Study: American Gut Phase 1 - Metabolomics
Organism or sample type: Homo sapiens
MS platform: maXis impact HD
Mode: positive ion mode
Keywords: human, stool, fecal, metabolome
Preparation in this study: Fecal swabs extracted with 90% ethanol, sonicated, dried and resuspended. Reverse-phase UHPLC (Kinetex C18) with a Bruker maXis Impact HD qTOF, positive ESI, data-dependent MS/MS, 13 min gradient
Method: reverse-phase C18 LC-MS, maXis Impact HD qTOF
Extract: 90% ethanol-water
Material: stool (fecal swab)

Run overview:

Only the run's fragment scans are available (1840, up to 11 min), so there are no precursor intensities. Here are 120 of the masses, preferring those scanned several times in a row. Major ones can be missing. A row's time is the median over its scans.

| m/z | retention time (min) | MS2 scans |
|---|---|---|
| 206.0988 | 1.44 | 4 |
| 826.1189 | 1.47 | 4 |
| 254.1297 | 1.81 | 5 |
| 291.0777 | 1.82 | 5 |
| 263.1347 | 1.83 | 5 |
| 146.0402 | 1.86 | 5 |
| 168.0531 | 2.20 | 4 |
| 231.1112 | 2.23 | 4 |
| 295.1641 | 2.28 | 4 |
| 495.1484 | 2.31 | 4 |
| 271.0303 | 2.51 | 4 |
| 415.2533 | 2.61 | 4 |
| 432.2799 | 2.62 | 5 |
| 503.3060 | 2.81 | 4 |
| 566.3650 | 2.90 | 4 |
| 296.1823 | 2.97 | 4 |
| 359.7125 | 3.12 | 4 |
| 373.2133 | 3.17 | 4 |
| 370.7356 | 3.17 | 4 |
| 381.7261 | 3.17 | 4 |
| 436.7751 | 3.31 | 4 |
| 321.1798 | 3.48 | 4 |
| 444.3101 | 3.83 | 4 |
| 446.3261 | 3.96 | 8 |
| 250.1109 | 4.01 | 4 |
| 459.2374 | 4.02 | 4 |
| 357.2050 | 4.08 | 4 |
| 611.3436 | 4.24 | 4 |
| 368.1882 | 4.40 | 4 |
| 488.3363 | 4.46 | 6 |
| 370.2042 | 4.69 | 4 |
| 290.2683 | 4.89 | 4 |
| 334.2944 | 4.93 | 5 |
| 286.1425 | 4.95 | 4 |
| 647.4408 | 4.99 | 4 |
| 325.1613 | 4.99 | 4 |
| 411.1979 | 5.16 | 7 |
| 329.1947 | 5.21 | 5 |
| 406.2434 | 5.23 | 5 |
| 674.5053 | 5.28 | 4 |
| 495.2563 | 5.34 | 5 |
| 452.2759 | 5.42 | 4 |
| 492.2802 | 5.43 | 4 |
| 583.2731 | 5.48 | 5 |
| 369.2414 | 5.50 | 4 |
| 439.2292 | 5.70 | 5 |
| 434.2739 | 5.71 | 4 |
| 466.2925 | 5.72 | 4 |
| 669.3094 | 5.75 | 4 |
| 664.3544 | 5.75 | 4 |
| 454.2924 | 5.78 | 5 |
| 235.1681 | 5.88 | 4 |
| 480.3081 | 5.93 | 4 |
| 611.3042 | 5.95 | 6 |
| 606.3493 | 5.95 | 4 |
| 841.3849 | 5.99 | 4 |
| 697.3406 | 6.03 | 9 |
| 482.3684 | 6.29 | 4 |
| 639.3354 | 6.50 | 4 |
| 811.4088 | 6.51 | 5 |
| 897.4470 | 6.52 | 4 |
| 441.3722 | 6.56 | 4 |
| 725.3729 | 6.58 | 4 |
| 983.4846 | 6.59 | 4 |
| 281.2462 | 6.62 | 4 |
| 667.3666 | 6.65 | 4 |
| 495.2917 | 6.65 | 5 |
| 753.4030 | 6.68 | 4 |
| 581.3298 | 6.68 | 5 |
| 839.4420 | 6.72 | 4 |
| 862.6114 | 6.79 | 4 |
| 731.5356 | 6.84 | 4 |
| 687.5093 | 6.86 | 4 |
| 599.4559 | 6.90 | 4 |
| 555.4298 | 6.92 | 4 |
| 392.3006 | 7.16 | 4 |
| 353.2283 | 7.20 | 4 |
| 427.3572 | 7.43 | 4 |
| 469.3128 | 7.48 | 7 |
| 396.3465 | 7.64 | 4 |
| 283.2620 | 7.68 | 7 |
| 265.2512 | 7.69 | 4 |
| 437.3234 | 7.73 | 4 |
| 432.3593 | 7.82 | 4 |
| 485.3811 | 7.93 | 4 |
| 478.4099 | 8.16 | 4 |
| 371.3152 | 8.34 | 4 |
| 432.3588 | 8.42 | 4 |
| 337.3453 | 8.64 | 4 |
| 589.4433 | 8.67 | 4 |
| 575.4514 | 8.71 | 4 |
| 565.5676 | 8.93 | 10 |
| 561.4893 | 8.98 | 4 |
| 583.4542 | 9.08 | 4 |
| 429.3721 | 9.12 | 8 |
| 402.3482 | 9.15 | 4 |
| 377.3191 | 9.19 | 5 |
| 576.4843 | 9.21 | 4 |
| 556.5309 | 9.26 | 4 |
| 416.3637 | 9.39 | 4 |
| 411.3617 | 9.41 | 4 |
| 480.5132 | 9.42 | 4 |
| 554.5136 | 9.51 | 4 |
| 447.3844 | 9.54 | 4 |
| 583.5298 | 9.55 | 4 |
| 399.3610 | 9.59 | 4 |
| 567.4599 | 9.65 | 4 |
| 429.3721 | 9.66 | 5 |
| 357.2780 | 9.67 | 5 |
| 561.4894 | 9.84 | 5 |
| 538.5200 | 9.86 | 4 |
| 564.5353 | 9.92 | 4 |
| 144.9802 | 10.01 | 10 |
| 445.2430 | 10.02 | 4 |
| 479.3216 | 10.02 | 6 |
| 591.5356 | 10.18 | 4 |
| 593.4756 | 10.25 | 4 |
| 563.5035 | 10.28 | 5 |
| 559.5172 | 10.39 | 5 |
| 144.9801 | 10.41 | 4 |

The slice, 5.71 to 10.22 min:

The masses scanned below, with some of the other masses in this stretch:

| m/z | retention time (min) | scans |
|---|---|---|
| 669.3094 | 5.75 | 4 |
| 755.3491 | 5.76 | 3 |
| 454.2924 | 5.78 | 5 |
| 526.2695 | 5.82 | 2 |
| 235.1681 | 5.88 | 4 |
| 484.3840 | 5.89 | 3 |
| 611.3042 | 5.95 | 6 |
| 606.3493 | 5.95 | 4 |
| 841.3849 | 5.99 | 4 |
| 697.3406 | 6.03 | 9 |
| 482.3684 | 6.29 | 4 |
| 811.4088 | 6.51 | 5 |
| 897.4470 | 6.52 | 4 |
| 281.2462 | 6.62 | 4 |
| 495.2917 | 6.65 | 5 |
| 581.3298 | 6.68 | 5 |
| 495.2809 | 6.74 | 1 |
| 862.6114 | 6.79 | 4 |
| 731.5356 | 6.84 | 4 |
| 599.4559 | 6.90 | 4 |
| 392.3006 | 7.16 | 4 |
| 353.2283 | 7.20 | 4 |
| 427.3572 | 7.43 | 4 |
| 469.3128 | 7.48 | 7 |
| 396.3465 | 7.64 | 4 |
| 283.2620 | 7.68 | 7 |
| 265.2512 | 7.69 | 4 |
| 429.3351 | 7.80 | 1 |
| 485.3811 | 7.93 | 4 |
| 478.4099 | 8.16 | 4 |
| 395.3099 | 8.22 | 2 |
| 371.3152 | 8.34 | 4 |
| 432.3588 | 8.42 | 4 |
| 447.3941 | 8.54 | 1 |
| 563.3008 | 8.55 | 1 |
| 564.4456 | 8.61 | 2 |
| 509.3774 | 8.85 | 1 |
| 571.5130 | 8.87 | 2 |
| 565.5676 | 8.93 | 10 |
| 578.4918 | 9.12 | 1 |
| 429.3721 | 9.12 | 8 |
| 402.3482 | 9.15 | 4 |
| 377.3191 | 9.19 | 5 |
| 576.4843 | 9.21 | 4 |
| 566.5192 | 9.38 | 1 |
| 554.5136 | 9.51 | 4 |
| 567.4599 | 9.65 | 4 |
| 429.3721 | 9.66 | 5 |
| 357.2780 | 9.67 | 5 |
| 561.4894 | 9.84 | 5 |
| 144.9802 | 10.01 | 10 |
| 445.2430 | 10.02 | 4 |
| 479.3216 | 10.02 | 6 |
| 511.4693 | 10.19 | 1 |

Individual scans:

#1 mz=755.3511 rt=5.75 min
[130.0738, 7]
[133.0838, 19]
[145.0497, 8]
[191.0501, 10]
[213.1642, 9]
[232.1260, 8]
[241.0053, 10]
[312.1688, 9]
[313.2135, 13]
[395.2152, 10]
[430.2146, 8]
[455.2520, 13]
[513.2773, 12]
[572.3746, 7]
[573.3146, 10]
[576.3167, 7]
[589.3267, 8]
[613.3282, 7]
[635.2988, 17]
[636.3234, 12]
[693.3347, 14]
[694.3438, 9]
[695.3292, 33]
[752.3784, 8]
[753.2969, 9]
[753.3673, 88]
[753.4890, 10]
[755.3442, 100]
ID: No confident match or formula.

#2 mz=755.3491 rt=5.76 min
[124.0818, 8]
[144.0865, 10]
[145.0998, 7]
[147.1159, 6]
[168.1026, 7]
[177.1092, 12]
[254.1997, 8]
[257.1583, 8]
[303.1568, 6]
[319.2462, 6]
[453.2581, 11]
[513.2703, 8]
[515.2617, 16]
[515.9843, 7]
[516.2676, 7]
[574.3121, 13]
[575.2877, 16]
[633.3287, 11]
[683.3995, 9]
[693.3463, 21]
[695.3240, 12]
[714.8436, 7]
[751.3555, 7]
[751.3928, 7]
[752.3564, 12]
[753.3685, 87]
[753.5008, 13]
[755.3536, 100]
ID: Precursor loses C2H4O2 to 695.3240. Fragments with one fitting formula: 147.1159 C11H15+, 145.0998 C11H13+.

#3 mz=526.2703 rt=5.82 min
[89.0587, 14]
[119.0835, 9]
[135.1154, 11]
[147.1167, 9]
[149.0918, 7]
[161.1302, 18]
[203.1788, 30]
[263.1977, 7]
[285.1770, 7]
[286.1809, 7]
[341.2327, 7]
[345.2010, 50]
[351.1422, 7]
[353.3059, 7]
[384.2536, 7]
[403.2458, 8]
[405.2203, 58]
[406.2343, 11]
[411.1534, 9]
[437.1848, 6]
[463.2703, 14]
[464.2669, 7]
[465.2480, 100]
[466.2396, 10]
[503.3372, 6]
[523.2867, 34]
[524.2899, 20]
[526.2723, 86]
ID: Fragments with one fitting formula: 135.1154 C10H15+, 89.0587 C4H9O2+.

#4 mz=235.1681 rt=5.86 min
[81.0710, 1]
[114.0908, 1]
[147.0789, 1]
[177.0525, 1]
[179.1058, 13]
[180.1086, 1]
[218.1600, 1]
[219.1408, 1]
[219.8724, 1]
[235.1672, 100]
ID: [M+H]+ of C15H22O2, probably 3,5-Ditert-butyl-4-hydroxybenzaldehyde, CC(C)(C)c1cc(C=O)cc(C(C)(C)C)c1O. A better scan would help confirm this. Estimated probability 0.74.
Peak formulas, by exact mass:
235.1672 precursor
179.1058 C11H15O2+
147.0789 C10H11O+
Structure candidates for C15H22O2 [M+H]+, most likely first:
3,5-Ditert-butyl-4-hydroxybenzaldehyde, CC(C)(C)c1cc(C=O)cc(C(C)(C)C)c1O 74%
3,5-Di-tert-butylsalicylaldehyde, CC(C)(C)c1cc(C=O)c(O)c(C(C)(C)C)c1 11%
not listed 15%

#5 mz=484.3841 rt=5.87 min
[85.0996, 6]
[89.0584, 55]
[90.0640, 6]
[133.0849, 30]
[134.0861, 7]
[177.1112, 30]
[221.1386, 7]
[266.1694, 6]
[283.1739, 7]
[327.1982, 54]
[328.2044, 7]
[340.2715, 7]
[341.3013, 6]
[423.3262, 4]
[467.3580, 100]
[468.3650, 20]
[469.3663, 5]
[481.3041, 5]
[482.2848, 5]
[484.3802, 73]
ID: Composition C24H54NO8+; not identified further. Estimated probability 0.99. Class: Organooxygen compounds.
Peak formulas, by exact mass:
484.3802 precursor
423.3262 C22H47O7+
341.3013 C21H41O3+
327.1982 C14H31O8+
283.1739 C12H27O7+
177.1112 C8H17O4+
133.0849 C6H13O3+
89.0584 C4H9O2+
85.0996 C6H13+

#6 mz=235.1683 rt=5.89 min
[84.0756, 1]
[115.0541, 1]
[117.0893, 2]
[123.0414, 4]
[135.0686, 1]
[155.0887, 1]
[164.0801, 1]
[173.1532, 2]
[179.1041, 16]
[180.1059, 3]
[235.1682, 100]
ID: Likely formula C15H22O2 ([M+H]+, ion C15H23O2+). A better scan would help confirm this. Estimated probability 0.77.
Peak formulas, by exact mass:
235.1682 precursor
179.1041 C11H15O2+
117.0893 C6H13O2+
115.0541 C9H7+

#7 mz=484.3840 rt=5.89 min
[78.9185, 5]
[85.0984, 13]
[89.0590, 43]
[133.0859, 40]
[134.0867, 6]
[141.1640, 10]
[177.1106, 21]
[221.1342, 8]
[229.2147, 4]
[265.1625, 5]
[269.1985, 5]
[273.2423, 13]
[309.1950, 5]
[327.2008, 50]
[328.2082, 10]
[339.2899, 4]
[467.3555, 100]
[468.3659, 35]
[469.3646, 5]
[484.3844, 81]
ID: Precursor loses NH3 to 467.3555. Fragments with one fitting formula: 89.0590 C4H9O2+.

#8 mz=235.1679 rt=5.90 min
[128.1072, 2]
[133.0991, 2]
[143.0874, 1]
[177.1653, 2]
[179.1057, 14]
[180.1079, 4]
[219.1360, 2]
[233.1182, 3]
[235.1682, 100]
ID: Likely formula C15H22O2 ([M+H]+, ion C15H23O2+). A better scan would help confirm this. Estimated probability 0.83.
Peak formulas, by exact mass:
235.1682 precursor
219.1360 C14H19O2+
179.1057 C11H15O2+

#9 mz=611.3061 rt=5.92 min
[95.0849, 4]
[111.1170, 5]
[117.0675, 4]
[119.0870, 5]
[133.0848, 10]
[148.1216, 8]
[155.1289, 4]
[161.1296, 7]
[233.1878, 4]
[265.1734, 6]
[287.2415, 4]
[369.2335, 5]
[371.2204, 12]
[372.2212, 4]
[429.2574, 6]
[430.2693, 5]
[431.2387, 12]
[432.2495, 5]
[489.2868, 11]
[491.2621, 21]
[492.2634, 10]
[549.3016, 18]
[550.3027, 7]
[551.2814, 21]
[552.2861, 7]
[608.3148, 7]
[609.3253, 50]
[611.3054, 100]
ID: Precursor loses C2H4O2 to 551.2814, C6H12O6 to 431.2387. Fragments with one fitting formula: 95.0849 C7H11+.

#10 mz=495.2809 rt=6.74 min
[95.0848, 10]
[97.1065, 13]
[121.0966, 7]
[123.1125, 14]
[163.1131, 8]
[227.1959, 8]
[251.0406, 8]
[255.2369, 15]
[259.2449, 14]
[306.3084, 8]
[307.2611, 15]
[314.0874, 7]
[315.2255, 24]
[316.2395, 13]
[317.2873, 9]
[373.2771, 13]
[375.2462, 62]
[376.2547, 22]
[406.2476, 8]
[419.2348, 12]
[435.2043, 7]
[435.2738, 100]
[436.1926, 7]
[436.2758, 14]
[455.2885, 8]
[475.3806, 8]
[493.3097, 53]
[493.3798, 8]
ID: Fragments with one fitting formula: 95.0848 C7H11+.

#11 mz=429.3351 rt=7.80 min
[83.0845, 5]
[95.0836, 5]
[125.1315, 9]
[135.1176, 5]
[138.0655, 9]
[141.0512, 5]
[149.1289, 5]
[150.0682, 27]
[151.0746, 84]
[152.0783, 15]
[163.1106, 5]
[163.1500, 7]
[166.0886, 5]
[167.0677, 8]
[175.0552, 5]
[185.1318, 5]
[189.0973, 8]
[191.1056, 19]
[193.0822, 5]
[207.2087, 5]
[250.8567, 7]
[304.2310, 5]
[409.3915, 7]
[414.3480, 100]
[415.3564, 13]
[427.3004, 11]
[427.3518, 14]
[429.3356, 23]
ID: Best ion formula, uncertain: C28H45O3+.

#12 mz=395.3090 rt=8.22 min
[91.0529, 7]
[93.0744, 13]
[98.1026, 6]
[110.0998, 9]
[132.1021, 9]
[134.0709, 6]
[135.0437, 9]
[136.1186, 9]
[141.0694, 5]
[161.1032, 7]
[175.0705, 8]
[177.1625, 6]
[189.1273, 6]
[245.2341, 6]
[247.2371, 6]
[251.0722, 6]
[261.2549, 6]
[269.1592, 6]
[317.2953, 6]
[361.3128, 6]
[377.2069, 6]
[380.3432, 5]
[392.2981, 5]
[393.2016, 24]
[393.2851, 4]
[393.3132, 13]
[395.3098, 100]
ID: Fragments with one fitting formula: 141.0694 C11H9+, 91.0529 C7H7+.

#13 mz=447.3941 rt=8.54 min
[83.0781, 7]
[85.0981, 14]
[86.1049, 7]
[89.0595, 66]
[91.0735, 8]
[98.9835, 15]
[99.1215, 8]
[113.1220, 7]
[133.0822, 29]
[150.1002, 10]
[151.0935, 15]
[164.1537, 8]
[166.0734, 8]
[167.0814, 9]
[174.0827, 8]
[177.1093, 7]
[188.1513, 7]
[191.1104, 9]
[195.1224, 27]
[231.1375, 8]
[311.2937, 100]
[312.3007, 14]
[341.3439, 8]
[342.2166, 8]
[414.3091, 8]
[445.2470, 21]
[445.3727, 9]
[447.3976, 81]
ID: Fragments with one fitting formula: 89.0595 C4H9O2+.

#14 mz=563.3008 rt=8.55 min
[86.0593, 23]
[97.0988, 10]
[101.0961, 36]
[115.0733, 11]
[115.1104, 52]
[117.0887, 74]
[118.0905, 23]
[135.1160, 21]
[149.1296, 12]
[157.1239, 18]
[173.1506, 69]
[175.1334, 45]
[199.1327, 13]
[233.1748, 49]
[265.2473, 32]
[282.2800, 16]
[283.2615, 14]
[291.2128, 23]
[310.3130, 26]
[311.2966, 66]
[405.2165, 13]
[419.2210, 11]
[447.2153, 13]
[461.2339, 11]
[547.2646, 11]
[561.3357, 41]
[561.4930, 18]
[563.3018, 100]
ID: Fragments with one fitting formula: 135.1160 C10H15+, 101.0961 C6H13O+, 86.0593 C4H8NO+.

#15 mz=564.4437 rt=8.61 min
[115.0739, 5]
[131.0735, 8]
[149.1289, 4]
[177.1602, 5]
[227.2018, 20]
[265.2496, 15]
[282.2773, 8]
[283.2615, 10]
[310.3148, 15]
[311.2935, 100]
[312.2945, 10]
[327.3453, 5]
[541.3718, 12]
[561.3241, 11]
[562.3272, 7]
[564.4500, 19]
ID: Likely formula C30H58O8 ([M+NH4]+, ion C30H62NO8+). A better scan would help confirm this. Estimated probability 0.77.
Peak formulas, by exact mass:
311.2935 C20H39O2+
283.2615 C18H35O2+
282.2773 C18H36NO+
265.2496 C18H33O+
115.0739 C6H11O2+
Structure candidates for C30H58O8 [M+NH4]+, most likely first:
CCCCCCCCCCCCCCCCCC(=O)OCCOCCOCCOCCOCC(=O)OCC (in silico) 10%
CCCCCCCCCCCCCCCCCC(=O)OCCOCCOCCOCCOCCC(=O)OC 5%
not listed 85%

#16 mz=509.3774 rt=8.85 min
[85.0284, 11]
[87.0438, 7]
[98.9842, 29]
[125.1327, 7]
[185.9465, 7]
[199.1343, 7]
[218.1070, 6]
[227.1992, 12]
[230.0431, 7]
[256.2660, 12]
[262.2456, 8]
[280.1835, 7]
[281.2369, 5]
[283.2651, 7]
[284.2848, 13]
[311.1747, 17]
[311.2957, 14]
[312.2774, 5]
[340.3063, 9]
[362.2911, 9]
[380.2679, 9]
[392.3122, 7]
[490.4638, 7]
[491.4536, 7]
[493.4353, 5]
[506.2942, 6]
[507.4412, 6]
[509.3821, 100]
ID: Fragments with one fitting formula: 87.0438 C4H7O2+, 85.0284 C4H5O2+.

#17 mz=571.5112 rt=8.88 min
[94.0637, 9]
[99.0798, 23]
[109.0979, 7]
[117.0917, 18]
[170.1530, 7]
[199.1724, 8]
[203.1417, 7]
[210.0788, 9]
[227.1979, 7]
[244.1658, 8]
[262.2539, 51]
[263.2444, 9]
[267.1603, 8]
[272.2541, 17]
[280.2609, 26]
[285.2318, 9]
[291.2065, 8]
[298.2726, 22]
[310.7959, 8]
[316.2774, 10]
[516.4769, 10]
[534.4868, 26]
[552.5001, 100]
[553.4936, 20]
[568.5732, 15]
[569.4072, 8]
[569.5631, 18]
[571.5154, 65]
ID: Best ion formula, uncertain: C34H68NO5+. The selected precursor is its M+1 isotope peak.

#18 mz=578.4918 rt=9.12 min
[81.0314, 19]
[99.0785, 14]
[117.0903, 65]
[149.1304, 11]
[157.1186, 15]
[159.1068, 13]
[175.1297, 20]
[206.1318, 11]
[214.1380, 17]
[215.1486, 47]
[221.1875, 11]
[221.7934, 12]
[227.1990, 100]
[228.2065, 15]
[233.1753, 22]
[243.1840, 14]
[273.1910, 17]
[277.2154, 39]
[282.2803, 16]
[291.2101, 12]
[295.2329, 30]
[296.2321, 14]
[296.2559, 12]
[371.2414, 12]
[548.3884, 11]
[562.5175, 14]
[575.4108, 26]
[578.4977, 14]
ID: Fragments with one fitting formula: 149.1304 C11H17+.

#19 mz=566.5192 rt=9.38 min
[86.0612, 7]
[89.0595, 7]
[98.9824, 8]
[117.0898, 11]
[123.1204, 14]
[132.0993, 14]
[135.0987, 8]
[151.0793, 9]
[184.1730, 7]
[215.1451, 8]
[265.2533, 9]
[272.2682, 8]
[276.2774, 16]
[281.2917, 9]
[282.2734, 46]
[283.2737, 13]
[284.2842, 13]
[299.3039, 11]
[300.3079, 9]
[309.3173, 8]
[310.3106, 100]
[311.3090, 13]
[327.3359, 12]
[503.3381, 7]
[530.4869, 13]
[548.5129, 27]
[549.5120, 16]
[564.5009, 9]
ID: Fragments with one fitting formula: 89.0595 C4H9O2+.

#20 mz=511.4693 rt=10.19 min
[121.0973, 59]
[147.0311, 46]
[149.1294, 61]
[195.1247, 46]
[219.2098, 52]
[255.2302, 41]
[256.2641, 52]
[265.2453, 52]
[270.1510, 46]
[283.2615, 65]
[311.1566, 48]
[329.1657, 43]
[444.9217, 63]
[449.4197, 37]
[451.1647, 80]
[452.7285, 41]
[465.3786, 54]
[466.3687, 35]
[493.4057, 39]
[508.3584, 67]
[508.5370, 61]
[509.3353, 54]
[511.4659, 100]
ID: Best ion formula, uncertain: C32H63O4+. A better scan would help confirm this. Much of the strong signal is not assigned to this ion.

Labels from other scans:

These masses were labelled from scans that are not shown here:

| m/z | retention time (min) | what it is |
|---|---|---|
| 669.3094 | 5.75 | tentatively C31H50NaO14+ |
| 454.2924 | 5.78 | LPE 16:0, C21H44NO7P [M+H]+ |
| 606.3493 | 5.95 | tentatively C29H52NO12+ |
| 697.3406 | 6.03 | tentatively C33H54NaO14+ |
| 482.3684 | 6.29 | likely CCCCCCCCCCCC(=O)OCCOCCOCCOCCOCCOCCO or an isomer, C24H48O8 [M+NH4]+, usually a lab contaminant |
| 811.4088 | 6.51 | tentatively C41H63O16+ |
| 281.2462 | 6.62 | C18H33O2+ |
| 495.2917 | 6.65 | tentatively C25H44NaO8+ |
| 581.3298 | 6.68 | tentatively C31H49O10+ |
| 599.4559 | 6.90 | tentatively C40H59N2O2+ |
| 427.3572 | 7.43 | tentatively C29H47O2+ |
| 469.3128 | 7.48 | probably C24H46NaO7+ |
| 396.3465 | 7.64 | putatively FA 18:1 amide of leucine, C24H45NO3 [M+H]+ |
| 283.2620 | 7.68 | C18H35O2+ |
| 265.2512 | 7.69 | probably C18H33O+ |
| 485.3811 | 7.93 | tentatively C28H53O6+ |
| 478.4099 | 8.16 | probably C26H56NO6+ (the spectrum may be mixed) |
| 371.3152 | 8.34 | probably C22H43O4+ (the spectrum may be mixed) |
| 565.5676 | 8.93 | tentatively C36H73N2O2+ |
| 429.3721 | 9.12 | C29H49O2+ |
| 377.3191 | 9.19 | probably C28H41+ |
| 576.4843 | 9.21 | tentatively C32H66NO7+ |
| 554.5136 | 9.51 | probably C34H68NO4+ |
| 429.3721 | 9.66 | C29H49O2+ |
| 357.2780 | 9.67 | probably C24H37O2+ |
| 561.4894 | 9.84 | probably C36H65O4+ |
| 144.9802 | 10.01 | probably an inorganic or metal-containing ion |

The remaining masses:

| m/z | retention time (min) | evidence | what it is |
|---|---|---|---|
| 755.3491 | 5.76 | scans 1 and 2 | no label |
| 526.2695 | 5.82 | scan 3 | no label |
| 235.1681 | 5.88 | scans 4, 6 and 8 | likely 3,5-Ditert-butyl-4-hydroxybenzaldehyde, C15H22O2 [M+H]+, usually a lab contaminant |
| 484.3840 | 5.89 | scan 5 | C24H54NO8+ |
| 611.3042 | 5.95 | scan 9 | no label |
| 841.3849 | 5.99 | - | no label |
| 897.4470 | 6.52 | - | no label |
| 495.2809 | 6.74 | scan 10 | no label |
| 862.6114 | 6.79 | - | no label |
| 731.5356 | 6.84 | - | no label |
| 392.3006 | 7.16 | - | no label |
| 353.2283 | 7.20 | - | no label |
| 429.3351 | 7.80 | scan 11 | tentatively C28H45O3+ |
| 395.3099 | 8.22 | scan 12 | no label |
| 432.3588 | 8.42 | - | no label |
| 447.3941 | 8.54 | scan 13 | no label |
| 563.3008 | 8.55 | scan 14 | no label |
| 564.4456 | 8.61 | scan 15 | probably C30H58O8 [M+NH4]+ |
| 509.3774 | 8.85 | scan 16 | no label |
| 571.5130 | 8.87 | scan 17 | perhaps an isotope peak of C34H68NO5+ |
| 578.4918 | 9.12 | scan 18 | no label |
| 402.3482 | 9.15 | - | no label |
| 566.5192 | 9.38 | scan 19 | no label |
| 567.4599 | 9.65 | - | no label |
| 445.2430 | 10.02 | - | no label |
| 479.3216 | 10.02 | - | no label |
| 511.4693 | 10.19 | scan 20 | tentatively C32H63O4+ (the spectrum may be mixed) |